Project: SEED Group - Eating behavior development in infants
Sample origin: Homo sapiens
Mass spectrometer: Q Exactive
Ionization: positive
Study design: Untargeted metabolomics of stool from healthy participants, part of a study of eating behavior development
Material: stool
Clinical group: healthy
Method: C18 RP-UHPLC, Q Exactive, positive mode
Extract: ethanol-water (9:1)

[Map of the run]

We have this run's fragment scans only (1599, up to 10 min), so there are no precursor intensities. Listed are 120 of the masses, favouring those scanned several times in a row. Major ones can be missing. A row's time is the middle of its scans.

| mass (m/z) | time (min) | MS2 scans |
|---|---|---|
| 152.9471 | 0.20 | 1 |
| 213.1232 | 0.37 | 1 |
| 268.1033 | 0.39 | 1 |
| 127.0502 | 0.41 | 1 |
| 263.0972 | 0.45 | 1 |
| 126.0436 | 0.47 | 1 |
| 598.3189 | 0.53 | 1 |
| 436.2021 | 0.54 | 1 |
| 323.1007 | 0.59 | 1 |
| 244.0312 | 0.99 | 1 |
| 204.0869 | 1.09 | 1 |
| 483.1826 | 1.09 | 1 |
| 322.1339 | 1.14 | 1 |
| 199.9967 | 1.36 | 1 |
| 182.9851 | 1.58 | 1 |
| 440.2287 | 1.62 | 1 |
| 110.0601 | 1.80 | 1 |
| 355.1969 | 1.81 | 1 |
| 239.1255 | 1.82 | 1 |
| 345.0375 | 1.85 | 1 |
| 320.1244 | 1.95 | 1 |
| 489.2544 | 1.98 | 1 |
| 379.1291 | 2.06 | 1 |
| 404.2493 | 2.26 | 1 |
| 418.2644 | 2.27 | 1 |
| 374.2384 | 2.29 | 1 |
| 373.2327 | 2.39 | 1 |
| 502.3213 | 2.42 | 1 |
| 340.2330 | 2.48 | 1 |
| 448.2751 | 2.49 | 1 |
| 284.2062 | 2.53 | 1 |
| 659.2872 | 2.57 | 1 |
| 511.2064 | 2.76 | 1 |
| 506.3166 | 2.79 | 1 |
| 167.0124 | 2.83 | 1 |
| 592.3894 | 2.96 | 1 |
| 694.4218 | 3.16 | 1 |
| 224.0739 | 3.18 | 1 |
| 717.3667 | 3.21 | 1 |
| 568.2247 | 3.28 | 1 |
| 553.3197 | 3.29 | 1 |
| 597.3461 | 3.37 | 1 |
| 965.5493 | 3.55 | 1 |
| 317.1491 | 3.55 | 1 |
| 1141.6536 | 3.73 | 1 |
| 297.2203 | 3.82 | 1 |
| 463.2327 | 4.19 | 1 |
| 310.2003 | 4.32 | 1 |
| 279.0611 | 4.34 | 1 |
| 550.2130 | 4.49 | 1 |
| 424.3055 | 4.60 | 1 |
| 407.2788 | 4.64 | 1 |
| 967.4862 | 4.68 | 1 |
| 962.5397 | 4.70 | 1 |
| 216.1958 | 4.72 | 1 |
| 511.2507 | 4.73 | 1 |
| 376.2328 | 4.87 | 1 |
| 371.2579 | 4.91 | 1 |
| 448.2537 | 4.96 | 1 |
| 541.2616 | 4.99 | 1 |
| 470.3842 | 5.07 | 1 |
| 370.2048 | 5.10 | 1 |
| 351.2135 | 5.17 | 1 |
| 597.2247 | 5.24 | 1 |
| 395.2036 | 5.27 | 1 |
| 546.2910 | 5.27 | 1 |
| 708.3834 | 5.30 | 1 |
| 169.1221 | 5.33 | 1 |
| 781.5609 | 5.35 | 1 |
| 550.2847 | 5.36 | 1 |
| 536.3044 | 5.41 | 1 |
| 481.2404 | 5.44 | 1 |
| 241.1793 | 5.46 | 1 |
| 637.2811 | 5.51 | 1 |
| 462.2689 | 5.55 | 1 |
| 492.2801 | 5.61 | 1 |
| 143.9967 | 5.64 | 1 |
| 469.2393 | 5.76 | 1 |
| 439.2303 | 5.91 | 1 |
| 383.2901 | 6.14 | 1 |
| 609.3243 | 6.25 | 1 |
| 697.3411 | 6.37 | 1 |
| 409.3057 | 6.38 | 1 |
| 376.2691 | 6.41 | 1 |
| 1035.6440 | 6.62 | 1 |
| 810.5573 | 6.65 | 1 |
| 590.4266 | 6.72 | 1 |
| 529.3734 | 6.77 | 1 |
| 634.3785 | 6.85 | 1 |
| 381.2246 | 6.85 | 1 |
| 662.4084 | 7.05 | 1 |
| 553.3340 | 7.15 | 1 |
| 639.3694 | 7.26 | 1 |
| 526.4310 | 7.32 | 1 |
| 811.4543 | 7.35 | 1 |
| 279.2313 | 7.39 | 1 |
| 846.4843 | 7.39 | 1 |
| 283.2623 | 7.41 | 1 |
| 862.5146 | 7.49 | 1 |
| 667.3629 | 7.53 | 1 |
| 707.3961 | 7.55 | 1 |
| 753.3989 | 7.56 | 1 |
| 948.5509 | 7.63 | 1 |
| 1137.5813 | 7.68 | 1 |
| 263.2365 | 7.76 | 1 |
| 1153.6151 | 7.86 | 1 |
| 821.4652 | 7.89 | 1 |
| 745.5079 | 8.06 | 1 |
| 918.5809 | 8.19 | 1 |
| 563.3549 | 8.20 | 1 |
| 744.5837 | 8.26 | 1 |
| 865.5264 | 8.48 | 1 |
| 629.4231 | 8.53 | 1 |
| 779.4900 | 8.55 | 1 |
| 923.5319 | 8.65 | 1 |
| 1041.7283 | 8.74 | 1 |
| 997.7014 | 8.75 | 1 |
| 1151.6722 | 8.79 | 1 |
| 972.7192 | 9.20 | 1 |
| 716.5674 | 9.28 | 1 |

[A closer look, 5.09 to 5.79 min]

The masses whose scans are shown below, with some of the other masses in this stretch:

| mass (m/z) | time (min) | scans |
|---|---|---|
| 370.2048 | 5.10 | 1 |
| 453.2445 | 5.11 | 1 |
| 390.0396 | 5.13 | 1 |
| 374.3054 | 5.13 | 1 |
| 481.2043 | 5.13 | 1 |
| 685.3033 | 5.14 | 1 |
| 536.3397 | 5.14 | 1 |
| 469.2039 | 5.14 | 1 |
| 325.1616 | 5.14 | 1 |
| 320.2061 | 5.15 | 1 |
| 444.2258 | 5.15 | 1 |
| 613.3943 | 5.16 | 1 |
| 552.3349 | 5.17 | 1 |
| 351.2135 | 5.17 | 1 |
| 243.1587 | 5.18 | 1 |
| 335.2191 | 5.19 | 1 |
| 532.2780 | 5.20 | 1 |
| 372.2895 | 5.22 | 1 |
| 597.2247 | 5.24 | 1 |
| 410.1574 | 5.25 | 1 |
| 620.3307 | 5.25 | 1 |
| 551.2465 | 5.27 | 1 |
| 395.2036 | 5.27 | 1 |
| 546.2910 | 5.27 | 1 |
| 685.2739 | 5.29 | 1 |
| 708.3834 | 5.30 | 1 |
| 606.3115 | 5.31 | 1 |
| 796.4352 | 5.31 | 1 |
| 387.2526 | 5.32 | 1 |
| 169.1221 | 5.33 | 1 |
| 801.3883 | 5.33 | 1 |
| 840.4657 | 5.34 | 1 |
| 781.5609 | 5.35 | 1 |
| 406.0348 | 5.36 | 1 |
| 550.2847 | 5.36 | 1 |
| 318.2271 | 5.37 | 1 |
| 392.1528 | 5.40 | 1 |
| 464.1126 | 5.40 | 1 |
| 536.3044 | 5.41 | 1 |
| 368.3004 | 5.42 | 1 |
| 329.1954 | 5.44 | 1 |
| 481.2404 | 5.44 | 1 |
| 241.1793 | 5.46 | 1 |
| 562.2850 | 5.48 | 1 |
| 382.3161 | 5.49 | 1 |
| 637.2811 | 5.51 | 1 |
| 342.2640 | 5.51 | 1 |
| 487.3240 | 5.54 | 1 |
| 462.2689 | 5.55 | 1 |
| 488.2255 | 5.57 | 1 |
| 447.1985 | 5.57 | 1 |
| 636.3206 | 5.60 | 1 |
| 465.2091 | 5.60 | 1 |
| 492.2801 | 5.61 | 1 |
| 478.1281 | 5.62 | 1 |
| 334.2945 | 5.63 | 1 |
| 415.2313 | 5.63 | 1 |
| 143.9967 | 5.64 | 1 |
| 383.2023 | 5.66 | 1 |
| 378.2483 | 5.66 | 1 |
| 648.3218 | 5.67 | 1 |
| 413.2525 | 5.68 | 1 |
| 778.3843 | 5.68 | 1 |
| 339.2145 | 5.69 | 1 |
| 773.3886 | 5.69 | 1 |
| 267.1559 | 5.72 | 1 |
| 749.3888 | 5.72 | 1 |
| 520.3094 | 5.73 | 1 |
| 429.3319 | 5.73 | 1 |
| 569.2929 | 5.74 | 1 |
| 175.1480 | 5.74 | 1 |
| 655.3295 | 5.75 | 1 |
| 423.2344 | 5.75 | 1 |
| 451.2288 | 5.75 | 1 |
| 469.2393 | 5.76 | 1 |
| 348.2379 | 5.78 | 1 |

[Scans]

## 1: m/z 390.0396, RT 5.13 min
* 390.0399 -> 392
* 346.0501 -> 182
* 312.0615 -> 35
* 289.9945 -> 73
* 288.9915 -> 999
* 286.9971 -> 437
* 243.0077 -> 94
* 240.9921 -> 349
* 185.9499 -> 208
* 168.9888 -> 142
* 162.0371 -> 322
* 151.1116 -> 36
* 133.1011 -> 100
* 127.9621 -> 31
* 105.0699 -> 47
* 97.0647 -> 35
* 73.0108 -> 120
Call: Mass differences fit CO2 to 346.0501. No confident formula. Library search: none.

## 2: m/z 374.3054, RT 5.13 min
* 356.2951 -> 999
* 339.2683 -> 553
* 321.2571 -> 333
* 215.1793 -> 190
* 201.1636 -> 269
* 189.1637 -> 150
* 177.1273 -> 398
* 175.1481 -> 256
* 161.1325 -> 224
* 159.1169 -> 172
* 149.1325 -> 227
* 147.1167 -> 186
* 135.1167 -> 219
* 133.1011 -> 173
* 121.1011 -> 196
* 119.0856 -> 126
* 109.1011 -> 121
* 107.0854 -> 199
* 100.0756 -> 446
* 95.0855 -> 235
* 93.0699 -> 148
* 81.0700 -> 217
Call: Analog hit: ChenoDeoxyCholic acid | CC(CCC(=O)O)C1CCC2C3C(O)CC4CC(O)CCC4(C)C3CCC12C | [M+H-H2O]+ | delta -0.9840 | +HN -O. Ion formula C24H40NO2+. Most simply O replaced by NH (such as acid to amide), position undetermined. The scaffold is a hypothesis.
Peaks:
- 81.0700 = C6H9+
- 93.0699 = C7H9+
- 95.0855 = C7H11+
- 100.0756 = C5H10NO+
- 107.0854 = C8H11+
- 109.1011 = C8H13+
- 119.0856 = C9H11+
- 135.1167 = C10H15+
- 147.1167 = C11H15+
- 149.1325 = C11H17+
- 159.1169 = C12H15+
- 161.1325 = C12H17+
- 175.1481 = C13H19+
- 177.1273 = C12H17O+
- 189.1637 = C14H21+
- 201.1636 = C15H21+
- 215.1793 = C16H23+
- 321.2571 = C24H33+ loss of 2 H2O + NH3
- 339.2683 = C24H35O+ loss of H2O + NH3
- 356.2951 = C24H38NO+ loss of H2O

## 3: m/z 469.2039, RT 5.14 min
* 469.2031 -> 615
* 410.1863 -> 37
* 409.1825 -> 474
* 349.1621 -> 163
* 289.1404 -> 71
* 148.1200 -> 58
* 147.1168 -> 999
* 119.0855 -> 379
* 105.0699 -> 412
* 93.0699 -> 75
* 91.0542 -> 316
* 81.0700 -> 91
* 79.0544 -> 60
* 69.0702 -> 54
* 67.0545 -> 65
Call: Likely formula C21H34O10 ([M+Na]+, ion C21H34NaO10+). (p = 0.93).
Peaks:
- 67.0545 = C5H7+
- 69.0702 = C5H9+
- 79.0544 = C6H7+
- 81.0700 = C6H9+
- 91.0542 = C7H7+
- 93.0699 = C7H9+
- 105.0699 = C8H9+
- 119.0855 = C9H11+
- 147.1168 = C11H15+
- 289.1404 = C15H22NaO4+
- 349.1621 = C17H26NaO6+
- 409.1825 = C19H30NaO8+ loss of C2H4O2
- 469.2031 = precursor

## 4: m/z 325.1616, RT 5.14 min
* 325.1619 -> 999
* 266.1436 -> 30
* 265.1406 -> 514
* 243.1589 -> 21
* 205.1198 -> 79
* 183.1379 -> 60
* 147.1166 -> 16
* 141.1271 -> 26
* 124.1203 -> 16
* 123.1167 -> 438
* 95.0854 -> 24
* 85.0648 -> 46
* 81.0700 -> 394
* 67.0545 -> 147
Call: Likely formula C15H26O6 ([M+Na]+, ion C15H26NaO6+). (p = 1.00). Class: Carboxylic acids and derivatives.
Peaks:
- 67.0545 = C5H7+
- 81.0700 = C6H9+
- 85.0648 = C5H9O+
- 95.0854 = C7H11+
- 123.1167 = C9H15+
- 141.1271 = C9H17O+
- 183.1379 = C11H19O2+
- 205.1198 = C11H18NaO2+
- 243.1589 = C13H23O4+ loss of C2H3NaO2
- 265.1406 = C13H22NaO4+ loss of C2H4O2
- 325.1619 = precursor
Candidates for C15H26O6 [M+Na]+, with the chance of each:
- (3,6-diacetyloxy-2,4-dimethylheptyl) acetate, CC(=O)OCC(C)C(OC(C)=O)C(C)CC(C)OC(C)=O: 5%
- [(3R,4S,6R)-4,6-diacetyloxy-7-methyloctan-3-yl] acetate, CCC(OC(C)=O)C(CC(OC(C)=O)C(C)C)OC(C)=O: 4%
- CCCCCC(OC(C)=O)C(CCOC(C)=O)OC(C)=O (in silico): 3%
- none of these: 88%

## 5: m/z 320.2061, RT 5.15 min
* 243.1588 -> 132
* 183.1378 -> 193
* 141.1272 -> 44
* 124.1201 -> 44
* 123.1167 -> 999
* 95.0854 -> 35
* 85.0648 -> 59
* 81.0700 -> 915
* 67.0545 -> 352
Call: Comes out with scan 4, and together they fit one molecule, C15H26O6, as [M+Na]+ there and [M+NH4]+ here. That would make the ion C15H30NO6+.
Peaks:
- 67.0545 = C5H7+
- 81.0700 = C6H9+
- 85.0648 = C5H9O+
- 123.1167 = C9H15+
- 141.1272 = C9H17O+
- 183.1378 = C11H19O2+
- 243.1588 = C13H23O4+ loss of C2H7NO2

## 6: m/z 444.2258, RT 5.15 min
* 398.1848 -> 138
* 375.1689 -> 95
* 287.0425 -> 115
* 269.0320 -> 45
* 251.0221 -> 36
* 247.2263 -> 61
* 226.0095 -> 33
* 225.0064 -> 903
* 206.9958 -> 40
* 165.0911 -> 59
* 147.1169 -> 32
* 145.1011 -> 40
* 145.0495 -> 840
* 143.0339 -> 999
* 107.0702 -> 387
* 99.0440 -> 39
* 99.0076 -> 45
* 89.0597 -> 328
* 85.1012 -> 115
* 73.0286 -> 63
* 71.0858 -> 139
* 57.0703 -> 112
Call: Likely formula C18H34O9S ([M+NH4]+, ion C18H38NO9S+). (p = 0.97).
Peaks:
- 57.0703 = C4H9+
- 71.0858 = C5H11+
- 73.0286 = C3H5O2+
- 85.1012 = C6H13+
- 89.0597 = C4H9O2+
- 99.0076 = C4H3O3+
- 107.0702 = C4H11O3+
- 143.0339 = C6H7O4+
- 145.0495 = C6H9O4+
- 145.1011 = C11H13+
- 165.0911 = C10H13O2+
- 225.0064 = C6H9O7S+
- 247.2263 = C14H31O3+
- 287.0425 = C8H15O9S+
- 375.1689 = C14H31O9S+ loss of C4H7N
- 398.1848 = C16H32NO8S+ loss of C2H6O
Candidates for C18H34O9S [M+NH4]+, with the chance of each:
- CCCCCCCCCCOCCOCCOC(=O)CC(C(=O)O)S(=O)(=O)O (in silico): 8%
- CCCCCCCCCCOCCOCCOC(=O)C(CC(=O)O)S(=O)(=O)O (in silico): 5%
- none of these: 87%

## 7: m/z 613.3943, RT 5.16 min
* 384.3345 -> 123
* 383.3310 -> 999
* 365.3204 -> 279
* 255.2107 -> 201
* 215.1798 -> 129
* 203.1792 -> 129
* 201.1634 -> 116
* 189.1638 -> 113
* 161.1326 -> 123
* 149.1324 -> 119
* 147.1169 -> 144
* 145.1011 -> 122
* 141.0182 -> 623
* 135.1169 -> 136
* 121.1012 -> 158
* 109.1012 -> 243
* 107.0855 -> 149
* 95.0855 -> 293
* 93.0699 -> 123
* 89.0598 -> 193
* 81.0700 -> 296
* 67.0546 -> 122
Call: Likely formula C33H56O10 ([M+H]+, ion C33H57O10+). (p = 0.96). Class: Steroids and steroid derivatives.
Peaks:
- 67.0546 = C5H7+
- 81.0700 = C6H9+
- 89.0598 = C4H9O2+
- 93.0699 = C7H9+
- 95.0855 = C7H11+
- 107.0855 = C8H11+
- 109.1012 = C8H13+
- 135.1169 = C10H15+
- 141.0182 = C6H5O4+
- 145.1011 = C11H13+
- 147.1169 = C11H15+
- 149.1324 = C11H17+
- 161.1326 = C12H17+
- 189.1638 = C14H21+
- 201.1634 = C15H21+
- 203.1792 = C15H23+
- 215.1798 = C16H23+
- 255.2107 = C19H27+
- 383.3310 = C27H43O+

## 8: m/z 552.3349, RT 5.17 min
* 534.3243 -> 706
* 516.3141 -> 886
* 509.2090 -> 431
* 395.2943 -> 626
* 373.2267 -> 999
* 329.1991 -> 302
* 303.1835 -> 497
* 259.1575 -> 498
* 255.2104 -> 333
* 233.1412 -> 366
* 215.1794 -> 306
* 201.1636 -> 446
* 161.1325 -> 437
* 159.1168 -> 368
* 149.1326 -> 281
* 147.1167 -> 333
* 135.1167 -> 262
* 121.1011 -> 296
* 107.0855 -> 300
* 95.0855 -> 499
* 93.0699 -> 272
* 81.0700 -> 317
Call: Best ion formula, uncertain: C30H50NO6S+. (p = 0.69).
Peaks:
- 81.0700 = C6H9+
- 93.0699 = C7H9+
- 95.0855 = C7H11+
- 107.0855 = C8H11+
- 135.1167 = C10H15+
- 147.1167 = C11H15+
- 149.1326 = C11H17+
- 159.1168 = C12H15+
- 161.1325 = C12H17+
- 201.1636 = C15H21+
- 215.1794 = C16H23+
- 233.1412 = C14H19NO2+•
- 255.2104 = C19H27+
- 259.1575 = C16H21NO2+•
- 303.1835 = C18H25NO3+•
- 329.1991 = C20H27NO3+•
- 395.2943 = C27H39O2+
- 516.3141 = C30H46NO4S+ loss of 2 H2O
- 534.3243 = C30H48NO5S+ loss of H2O

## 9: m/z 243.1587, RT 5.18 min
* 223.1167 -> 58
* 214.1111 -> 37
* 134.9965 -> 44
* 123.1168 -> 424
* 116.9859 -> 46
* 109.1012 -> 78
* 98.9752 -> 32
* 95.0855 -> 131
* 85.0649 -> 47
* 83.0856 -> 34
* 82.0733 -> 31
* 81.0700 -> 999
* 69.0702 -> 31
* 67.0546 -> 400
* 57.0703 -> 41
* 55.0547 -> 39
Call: Composition C13H23O4+; not identified further. (p = 1.00).
Peaks:
- 57.0703 = C4H9+
- 67.0546 = C5H7+
- 81.0700 = C6H9+
- 85.0649 = C5H9O+
- 95.0855 = C7H11+
- 109.1012 = C8H13+
- 123.1168 = C9H15+
Candidates for C13H22O4 [M+H]+, with the chance of each:
- O=C(CCCCCCCC1CO1)OCC1CO1 (in silico): 8%
- none of these: 92%

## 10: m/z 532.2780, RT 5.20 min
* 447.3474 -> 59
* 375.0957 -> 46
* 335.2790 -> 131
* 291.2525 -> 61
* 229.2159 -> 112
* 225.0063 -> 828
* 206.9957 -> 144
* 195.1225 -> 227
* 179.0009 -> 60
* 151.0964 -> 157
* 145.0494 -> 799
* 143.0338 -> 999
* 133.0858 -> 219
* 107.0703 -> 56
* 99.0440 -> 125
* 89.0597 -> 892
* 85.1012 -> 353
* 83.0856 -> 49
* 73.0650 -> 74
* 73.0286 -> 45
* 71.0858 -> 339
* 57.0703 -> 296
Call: Likely formula C22H42O11S ([M+NH4]+, ion C22H46NO11S+). (p = 0.95).
Peaks:
- 57.0703 = C4H9+
- 71.0858 = C5H11+
- 73.0286 = C3H5O2+
- 73.0650 = C4H9O+
- 83.0856 = C6H11+
- 85.1012 = C6H13+
- 89.0597 = C4H9O2+
- 99.0440 = C5H7O2+
- 107.0703 = C4H11O3+
- 143.0338 = C6H7O4+
- 145.0494 = C6H9O4+
- 151.0964 = C6H15O4+
- 179.0009 = C5H7O5S+
- 195.1225 = C8H19O5+
- 206.9957 = C6H7O6S+
- 225.0063 = C6H9O7S+
- 229.2159 = C14H29O2+
- 291.2525 = C16H35O4+
- 335.2790 = C18H39O5+
- 375.0957 = C12H23O11S+

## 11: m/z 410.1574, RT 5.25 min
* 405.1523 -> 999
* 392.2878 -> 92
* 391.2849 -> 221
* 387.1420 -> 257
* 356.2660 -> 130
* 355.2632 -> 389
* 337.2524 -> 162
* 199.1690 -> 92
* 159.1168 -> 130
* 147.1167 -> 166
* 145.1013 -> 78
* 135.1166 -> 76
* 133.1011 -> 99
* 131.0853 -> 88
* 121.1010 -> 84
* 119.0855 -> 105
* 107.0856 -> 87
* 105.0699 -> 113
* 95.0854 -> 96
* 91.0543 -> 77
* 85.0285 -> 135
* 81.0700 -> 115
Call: Small ions: 159.1168 C12H15+, 147.1167 C11H15+, 145.1013 C11H13+, 135.1166 C10H15+, 131.0853 C10H11+, 119.0855 C9H11+, 107.0856 C8H11+, 105.0699 C8H9+, 95.0854 C7H11+, 91.0543 C7H7+, 85.0285 C4H5O2+, 81.0700 C6H9+. No confident formula. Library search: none.

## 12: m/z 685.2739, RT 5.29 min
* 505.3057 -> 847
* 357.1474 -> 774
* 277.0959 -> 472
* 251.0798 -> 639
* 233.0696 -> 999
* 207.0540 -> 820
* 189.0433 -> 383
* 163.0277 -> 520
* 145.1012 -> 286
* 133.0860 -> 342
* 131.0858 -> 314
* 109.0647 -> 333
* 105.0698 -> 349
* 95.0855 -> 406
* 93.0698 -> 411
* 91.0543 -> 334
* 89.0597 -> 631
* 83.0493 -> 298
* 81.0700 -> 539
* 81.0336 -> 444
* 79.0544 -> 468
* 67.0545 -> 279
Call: Level 4: C36H39F3N2O8 | [M+H]+.
Peaks:
- 67.0545 = C5H7+
- 81.0336 = C5H5O+
- 81.0700 = C6H9+
- 83.0493 = C5H7O+
- 91.0543 = C7H7+
- 93.0698 = C7H9+
- 95.0855 = C7H11+
- 105.0698 = C8H9+
- 109.0647 = C7H9O+
- 145.1012 = C11H13+
- 189.0433 = C7H8FNO4+•
- 505.3057 = C34H40F3+

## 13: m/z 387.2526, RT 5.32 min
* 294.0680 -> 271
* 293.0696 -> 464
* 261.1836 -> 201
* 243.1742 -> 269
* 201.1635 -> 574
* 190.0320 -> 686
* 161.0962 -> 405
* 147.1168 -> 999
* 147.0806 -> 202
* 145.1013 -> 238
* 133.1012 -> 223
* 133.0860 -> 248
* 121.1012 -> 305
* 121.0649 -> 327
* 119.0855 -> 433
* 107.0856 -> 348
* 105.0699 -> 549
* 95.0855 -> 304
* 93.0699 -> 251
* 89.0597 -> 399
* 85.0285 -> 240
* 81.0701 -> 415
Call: Likely formula C24H34O4 ([M+H]+, ion C24H35O4+). (p = 0.88).
Peaks:
- 81.0701 = C6H9+
- 85.0285 = C4H5O2+
- 93.0699 = C7H9+
- 95.0855 = C7H11+
- 105.0699 = C8H9+
- 107.0856 = C8H11+
- 119.0855 = C9H11+
- 121.0649 = C8H9O+
- 145.1013 = C11H13+
- 147.0806 = C10H11O+
- 147.1168 = C11H15+
- 161.0962 = C11H13O+
- 201.1635 = C15H21+
- 243.1742 = C17H23O+
Candidates for C24H34O4 [M+H]+, with the chance of each:
- Bufalin, CC12CCC(O)CC1CCC1C2CCC2(C)C(c3ccc(=O)oc3)CCC12O: 48%
- none of these: 52%

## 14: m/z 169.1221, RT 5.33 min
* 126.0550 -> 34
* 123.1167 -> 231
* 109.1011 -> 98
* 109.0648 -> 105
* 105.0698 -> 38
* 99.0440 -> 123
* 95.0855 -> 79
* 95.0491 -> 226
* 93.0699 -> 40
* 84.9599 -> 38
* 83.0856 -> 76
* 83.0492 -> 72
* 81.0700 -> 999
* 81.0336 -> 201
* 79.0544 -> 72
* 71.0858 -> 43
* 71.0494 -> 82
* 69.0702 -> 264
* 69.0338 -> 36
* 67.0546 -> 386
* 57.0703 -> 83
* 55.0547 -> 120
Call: Composition C10H17O2+; not identified further. (p = 1.00).
Peaks:
- 55.0547 = C4H7+
- 57.0703 = C4H9+
- 67.0546 = C5H7+
- 69.0702 = C5H9+
- 71.0494 = C4H7O+ loss of C6H10O
- 71.0858 = C5H11+ loss of C5H6O2
- 79.0544 = C6H7+ loss of C4H10O2
- 81.0336 = C5H5O+ loss of C5H12O
- 81.0700 = C6H9+ loss of C4H8O2
- 83.0492 = C5H7O+ loss of C5H10O
- 83.0856 = C6H11+ loss of C4H6O2
- 93.0699 = C7H9+ loss of C3H8O2
- 95.0491 = C6H7O+ loss of C4H10O
- 95.0855 = C7H11+ loss of C3H6O2
- 99.0440 = C5H7O2+ loss of C5H10
- 109.0648 = C7H9O+ loss of C3H8O
- 109.1011 = C8H13+ loss of C2H4O2
- 123.1167 = C9H15+ loss of CH2O2

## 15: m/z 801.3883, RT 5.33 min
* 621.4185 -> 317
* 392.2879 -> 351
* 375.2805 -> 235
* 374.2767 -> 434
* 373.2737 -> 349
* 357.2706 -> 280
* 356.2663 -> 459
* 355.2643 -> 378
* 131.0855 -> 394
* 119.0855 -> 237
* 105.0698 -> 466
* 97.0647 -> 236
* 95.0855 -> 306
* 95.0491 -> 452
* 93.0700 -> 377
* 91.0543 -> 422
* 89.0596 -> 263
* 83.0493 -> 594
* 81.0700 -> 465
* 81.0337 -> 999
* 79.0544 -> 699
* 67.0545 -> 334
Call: Small ions: 131.0855 C10H11+, 119.0855 C9H11+, 105.0698 C8H9+, 97.0647 C6H9O+, 95.0855 C7H11+, 95.0491 C6H7O+, 93.0700 C7H9+, 91.0543 C7H7+, 89.0596 C4H9O2+, 83.0493 C5H7O+, 81.0700 C6H9+, 81.0337 C5H5O+, 79.0544 C6H7+, 67.0545 C5H7+. No confident formula. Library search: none.

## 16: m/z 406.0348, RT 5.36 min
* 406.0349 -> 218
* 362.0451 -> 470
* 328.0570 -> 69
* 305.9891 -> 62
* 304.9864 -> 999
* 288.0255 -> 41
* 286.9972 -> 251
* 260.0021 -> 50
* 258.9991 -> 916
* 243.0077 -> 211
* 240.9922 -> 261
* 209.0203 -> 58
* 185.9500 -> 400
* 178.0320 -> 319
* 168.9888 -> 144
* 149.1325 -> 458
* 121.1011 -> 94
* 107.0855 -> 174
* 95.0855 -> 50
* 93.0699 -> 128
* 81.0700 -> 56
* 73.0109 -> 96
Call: Likely formula C17H15N3O3S3 ([M+H]+, ion C17H16N3O3S3+). (p = 0.72).
Peaks:
- 73.0109 = C3H5S+
- 81.0700 = C6H9+
- 93.0699 = C7H9+
- 95.0855 = C7H11+
- 107.0855 = C8H11+
- 168.9888 = C6H5N2S2+
- 178.0320 = C9H8NOS+
- 209.0203 = C9H9N2S2+
- 240.9922 = C9H9N2S3+
- 243.0077 = C9H11N2S3+
- 258.9991 = C12H7N2OS2+
- 286.9972 = C10H11N2O2S3+
- 288.0255 = C13H10N3OS2+
- 304.9864 = C13H9N2OS3+
- 328.0570 = C16H14N3OS2+ loss of CH2O2S
- 362.0451 = C16H16N3OS3+ loss of CO2
- 406.0349 = precursor
Candidates for C17H15N3O3S3 [M+H]+, with the chance of each:
- CC1(C(=O)O)CSC(c2csc(C3CSC(c4ccccc4O)=N3)n2)=N1 (in silico): 22%
- none of these: 78%

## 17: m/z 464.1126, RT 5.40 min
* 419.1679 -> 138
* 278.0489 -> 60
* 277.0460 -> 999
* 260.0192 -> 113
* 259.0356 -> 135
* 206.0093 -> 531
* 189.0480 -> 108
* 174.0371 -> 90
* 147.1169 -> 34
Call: Candidate ion formulas, none certain: C20H22N3O8S+, score 0.15. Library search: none.

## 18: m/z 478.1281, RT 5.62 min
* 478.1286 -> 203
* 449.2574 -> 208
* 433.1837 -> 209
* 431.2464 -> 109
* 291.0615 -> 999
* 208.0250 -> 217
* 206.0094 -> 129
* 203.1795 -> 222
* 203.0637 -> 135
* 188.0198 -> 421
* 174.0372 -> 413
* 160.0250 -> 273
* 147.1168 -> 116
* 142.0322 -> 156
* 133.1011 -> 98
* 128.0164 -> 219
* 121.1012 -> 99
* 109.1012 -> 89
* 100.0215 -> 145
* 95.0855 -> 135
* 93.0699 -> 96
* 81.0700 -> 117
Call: Small ions: 147.1168 C11H15+, 109.1012 C8H13+, 95.0855 C7H11+, 93.0699 C7H9+, 81.0700 C6H9+. No confident formula. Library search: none.

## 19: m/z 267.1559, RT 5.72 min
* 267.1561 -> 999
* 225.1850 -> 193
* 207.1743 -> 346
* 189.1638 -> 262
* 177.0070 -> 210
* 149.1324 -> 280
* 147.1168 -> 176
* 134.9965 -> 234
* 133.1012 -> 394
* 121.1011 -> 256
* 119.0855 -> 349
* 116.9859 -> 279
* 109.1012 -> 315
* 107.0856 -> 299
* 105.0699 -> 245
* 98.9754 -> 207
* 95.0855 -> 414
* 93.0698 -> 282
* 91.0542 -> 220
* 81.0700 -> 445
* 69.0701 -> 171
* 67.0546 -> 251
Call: Small ions: 109.1012 C8H13+, 95.0855 C7H11+, 81.0700 C6H9+, 69.0701 C5H9+, 67.0546 C5H7+. No confident formula. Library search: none.

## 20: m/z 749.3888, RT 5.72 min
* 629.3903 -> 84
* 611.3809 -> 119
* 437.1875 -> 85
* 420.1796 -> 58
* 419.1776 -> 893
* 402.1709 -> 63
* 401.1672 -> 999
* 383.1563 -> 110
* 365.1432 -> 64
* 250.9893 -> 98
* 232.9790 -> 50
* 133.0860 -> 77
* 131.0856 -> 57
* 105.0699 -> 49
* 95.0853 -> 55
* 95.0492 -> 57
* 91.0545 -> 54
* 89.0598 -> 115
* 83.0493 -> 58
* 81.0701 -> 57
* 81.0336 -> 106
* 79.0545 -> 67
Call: Small ions: 131.0856 C10H11+, 95.0853 C7H11+, 95.0492 C6H7O+, 91.0545 C7H7+, 89.0598 C4H9O2+, 83.0493 C5H7O+, 81.0701 C6H9+, 81.0336 C5H5O+, 79.0545 C6H7+. Candidate ion formulas, none certain: C35H61N2O13S+, score 0.19. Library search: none.

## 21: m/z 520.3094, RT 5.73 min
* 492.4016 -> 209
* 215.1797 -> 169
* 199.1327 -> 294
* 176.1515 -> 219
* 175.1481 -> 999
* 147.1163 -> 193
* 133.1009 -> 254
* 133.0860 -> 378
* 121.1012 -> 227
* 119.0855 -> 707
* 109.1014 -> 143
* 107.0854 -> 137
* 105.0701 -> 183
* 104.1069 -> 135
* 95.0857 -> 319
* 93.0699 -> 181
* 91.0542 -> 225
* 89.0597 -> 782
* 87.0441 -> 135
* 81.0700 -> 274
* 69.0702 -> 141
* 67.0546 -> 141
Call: Best ion formula, uncertain: C23H47NNaO10+. Another ion of the same compound would help confirm this. (p = 0.89).
Peaks:
- 67.0546 = C5H7+
- 69.0702 = C5H9+
- 81.0700 = C6H9+
- 87.0441 = C4H7O2+
- 89.0597 = C4H9O2+
- 91.0542 = C7H7+
- 93.0699 = C7H9+
- 95.0857 = C7H11+
- 104.1069 = C5H14NO+
- 105.0701 = C8H9+
- 107.0854 = C8H11+
- 109.1014 = C8H13+
- 119.0855 = C9H11+
- 147.1163 = C11H15+
- 175.1481 = C13H19+
- 199.1327 = C11H19O3+
- 215.1797 = C16H23+

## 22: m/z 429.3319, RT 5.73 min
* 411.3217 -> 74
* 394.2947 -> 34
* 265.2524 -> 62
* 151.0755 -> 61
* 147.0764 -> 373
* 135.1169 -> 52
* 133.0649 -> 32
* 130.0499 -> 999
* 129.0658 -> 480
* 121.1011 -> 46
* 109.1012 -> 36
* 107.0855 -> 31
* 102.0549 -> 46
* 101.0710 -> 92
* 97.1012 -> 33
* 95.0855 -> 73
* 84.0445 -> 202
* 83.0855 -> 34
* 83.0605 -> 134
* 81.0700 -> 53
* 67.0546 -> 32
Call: Likely formula C23H44N2O5 ([M+H]+, ion C23H45N2O5+). (p = 0.99).
Peaks:
- 81.0700 = C6H9+
- 83.0605 = C4H7N2+
- 84.0445 = C4H6NO+
- 95.0855 = C7H11+
- 101.0710 = C4H9N2O+
- 102.0549 = C4H8NO2+
- 129.0658 = C5H9N2O2+
- 130.0499 = C5H8NO3+
- 135.1169 = C10H15+
- 147.0764 = C5H11N2O3+
- 151.0755 = C9H11O2+
- 265.2524 = C18H33O+
- 411.3217 = C23H43N2O4+ loss of H2O

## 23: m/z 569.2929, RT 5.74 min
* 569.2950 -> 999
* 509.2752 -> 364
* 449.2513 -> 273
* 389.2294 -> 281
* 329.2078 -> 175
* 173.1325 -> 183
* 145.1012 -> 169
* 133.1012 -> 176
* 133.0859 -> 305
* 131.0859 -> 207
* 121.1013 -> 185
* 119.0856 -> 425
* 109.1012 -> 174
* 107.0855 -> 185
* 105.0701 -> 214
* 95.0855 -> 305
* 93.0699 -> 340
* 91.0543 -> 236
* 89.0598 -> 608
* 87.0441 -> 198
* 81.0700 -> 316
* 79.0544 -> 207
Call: Mass differences fit C6H12O6 to 389.2294. Small ions: 173.1325 C13H17+, 145.1012 C11H13+, 131.0859 C10H11+, 119.0856 C9H11+, 109.1012 C8H13+, 107.0855 C8H11+, 105.0701 C8H9+, 95.0855 C7H11+, 93.0699 C7H9+, 91.0543 C7H7+, 89.0598 C4H9O2+, 87.0441 C4H7O2+, 81.0700 C6H9+, 79.0544 C6H7+. Candidate ion formulas, none certain: C27H46NaO11+, score 0.26. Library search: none. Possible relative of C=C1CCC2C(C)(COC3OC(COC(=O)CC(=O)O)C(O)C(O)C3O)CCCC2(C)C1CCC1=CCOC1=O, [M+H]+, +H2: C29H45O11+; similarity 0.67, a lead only.

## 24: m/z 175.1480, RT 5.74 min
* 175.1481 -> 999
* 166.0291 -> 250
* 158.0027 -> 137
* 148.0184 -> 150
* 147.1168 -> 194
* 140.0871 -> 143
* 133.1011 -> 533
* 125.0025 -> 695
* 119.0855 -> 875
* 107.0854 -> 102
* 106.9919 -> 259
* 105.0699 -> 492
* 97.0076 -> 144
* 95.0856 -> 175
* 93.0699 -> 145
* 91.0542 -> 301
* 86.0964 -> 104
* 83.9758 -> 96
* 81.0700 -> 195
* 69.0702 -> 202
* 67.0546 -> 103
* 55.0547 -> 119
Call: Mass differences fit C2H4 to 147.1168, C4H8 to 119.0855, C5H8 to 107.0854. Small ions: 147.1168 C11H15+, 119.0855 C9H11+, 107.0854 C8H11+, 105.0699 C8H9+, 95.0856 C7H11+, 93.0699 C7H9+, 91.0542 C7H7+, 81.0700 C6H9+, 69.0702 C5H9+, 67.0546 C5H7+, 55.0547 C4H7+. No confident formula. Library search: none.

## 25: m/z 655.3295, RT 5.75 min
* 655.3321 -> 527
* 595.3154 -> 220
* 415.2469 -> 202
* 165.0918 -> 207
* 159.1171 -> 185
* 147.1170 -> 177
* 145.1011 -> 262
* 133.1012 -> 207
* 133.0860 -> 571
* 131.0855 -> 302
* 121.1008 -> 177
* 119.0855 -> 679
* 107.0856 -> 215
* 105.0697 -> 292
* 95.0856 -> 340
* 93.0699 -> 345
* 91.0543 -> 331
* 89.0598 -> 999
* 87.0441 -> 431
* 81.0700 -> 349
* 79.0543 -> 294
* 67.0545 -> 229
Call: Small ions: 165.0918 C10H13O2+, 159.1171 C12H15+, 147.1170 C11H15+, 145.1011 C11H13+, 131.0855 C10H11+, 119.0855 C9H11+, 107.0856 C8H11+, 105.0697 C8H9+, 95.0856 C7H11+, 93.0699 C7H9+, 91.0543 C7H7+, 89.0598 C4H9O2+, 87.0441 C4H7O2+, 81.0700 C6H9+, 79.0543 C6H7+, 67.0545 C5H7+. Candidate ion formulas, none certain: C33H51O13+, score 0.12; C31H52NaO13+, score 0.08. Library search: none.

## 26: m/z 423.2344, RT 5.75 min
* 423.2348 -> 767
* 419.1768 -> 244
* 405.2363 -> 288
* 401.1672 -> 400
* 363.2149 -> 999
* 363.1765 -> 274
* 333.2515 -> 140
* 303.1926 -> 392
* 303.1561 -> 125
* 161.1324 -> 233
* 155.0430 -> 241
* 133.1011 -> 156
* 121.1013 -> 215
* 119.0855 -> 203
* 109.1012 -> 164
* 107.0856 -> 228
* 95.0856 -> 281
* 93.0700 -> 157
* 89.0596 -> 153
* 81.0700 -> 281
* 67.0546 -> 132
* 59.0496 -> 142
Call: Likely formula C21H36O7 ([M+Na]+, ion C21H36NaO7+). (p = 0.89).
Peaks:
- 59.0496 = C3H7O+
- 67.0546 = C5H7+
- 81.0700 = C6H9+
- 89.0596 = C4H9O2+
- 93.0700 = C7H9+
- 95.0856 = C7H11+
- 107.0856 = C8H11+
- 109.1012 = C8H13+
- 119.0855 = C9H11+
- 161.1324 = C12H17+
- 303.1561 = C16H24NaO4+
- 303.1926 = C17H28NaO3+
- 363.1765 = C18H28NaO6+ loss of C3H8O
- 363.2149 = C19H32NaO5+ loss of C2H4O2
- 423.2348 = precursor

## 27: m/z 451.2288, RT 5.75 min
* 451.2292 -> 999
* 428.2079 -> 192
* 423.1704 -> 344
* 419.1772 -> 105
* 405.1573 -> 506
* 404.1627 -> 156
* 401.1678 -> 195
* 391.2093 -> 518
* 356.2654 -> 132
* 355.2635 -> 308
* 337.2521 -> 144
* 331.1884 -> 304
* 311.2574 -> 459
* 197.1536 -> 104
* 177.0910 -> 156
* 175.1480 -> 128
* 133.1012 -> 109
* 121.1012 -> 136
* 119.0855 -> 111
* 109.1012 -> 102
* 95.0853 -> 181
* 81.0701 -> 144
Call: Likely formula C22H36O8 ([M+Na]+, ion C22H36NaO8+). This scan alone may not settle the call. (p = 0.88).
Peaks:
- 81.0701 = C6H9+
- 95.0853 = C7H11+
- 109.1012 = C8H13+
- 119.0855 = C9H11+
- 175.1480 = C13H19+
- 177.0910 = C11H13O2+
- 197.1536 = C12H21O2+
- 311.2574 = C19H35O3+
- 331.1884 = C18H28NaO4+
- 391.2093 = C20H32NaO6+ loss of C2H4O2
- 451.2292 = precursor

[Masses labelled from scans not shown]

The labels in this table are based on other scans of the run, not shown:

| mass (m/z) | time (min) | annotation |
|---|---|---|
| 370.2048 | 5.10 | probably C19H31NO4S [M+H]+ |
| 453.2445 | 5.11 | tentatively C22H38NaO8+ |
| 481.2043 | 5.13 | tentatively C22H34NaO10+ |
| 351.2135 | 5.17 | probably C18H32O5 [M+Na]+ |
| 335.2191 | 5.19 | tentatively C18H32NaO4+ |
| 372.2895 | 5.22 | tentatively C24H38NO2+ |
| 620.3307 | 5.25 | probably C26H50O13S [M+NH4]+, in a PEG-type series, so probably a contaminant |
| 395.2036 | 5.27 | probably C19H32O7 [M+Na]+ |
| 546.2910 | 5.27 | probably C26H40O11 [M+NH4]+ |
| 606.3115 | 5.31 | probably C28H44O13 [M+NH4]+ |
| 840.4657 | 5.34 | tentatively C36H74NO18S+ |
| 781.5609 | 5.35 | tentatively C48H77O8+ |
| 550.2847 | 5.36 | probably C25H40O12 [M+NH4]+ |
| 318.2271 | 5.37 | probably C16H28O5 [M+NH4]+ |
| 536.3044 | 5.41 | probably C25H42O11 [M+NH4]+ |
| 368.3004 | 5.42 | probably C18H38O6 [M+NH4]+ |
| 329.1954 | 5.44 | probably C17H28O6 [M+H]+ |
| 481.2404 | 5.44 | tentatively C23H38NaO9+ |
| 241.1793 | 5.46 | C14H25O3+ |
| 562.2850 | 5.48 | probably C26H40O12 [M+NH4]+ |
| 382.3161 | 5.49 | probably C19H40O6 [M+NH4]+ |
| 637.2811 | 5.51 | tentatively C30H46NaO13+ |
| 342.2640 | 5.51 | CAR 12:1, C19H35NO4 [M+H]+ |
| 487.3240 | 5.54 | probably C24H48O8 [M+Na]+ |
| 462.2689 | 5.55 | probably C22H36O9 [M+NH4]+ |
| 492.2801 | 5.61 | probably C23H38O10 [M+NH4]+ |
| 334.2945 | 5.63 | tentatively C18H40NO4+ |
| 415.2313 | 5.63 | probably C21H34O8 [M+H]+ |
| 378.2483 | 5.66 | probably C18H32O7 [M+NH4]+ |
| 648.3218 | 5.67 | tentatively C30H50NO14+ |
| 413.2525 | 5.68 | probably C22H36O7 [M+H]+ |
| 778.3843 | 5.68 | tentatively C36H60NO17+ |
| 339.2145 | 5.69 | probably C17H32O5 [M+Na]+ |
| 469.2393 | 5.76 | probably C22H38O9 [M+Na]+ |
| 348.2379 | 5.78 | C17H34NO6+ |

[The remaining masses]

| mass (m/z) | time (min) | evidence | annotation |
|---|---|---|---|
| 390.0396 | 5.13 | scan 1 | unknown |
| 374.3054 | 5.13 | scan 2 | C24H40NO2+ |
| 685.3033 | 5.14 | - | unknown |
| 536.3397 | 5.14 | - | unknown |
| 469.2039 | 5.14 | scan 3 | probably C21H34O10 [M+Na]+ |
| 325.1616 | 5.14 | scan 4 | probably C15H26O6 [M+Na]+ |
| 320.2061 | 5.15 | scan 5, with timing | probably [M+NH4]+ of the molecule that gives 325.1616 (C15H26O6) |
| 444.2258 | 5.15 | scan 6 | probably C18H34O9S [M+NH4]+, in a PEG-type series, so probably a contaminant |
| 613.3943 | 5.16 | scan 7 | probably C33H56O10 [M+H]+ |
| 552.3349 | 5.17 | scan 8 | tentatively C30H50NO6S+ |
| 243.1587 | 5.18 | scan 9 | C13H23O4+ |
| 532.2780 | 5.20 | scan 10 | probably C22H42O11S [M+NH4]+, in a PEG-type series, so probably a contaminant |
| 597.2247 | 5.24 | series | likely a PEG-type polymer or detergent, one of a series with steps of C2H4O |
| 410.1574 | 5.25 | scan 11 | unknown |
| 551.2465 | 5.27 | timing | probably [M+Na]+ of the molecule that gives 546.2910 (C26H40O11) |
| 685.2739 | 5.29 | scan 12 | probably C36H39F3N2O8 [M+H]+ |
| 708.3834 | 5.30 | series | likely a PEG-type polymer or detergent, one of a series with steps of C2H4O |
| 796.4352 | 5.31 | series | likely a PEG-type polymer or detergent, one of a series with steps of C2H4O |
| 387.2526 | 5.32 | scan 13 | probably C24H34O4 [M+H]+ |
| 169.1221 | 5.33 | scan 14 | C10H17O2+ |
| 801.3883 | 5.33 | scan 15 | unknown |
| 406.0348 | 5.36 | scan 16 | probably C17H15N3O3S3 [M+H]+ |
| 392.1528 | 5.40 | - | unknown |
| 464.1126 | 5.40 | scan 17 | unknown |
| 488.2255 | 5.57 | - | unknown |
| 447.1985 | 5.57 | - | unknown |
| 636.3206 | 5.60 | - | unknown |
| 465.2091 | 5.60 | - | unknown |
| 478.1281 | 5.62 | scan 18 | unknown |
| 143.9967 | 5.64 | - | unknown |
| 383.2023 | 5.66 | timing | probably [M+Na]+ of the molecule that gives 378.2483 (C18H32O7) |
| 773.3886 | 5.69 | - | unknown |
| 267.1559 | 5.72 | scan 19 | unknown |
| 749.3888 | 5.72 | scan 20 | unknown |
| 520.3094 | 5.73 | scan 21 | tentatively C23H47NNaO10+ |
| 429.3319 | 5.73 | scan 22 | probably C23H44N2O5 [M+H]+ |
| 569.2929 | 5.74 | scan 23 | unknown |
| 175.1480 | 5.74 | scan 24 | unknown |
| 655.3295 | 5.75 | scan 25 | unknown |
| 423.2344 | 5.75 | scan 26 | probably C21H36O7 [M+Na]+ |
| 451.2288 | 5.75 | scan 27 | probably C22H36O8 [M+Na]+ |

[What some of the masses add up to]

- At 5.14 min, 2 masses probably come from one molecule, C15H26O6: 325.1616 [M+Na]+ and 320.2061 [M+NH4]+.
- At 5.27 min, 2 masses probably come from one molecule, C26H40O11: 546.2910 [M+NH4]+ and 551.2465 [M+Na]+.
- At 5.66 min, 2 masses probably come from one molecule, C18H32O7: 378.2483 [M+NH4]+ and 383.2023 [M+Na]+.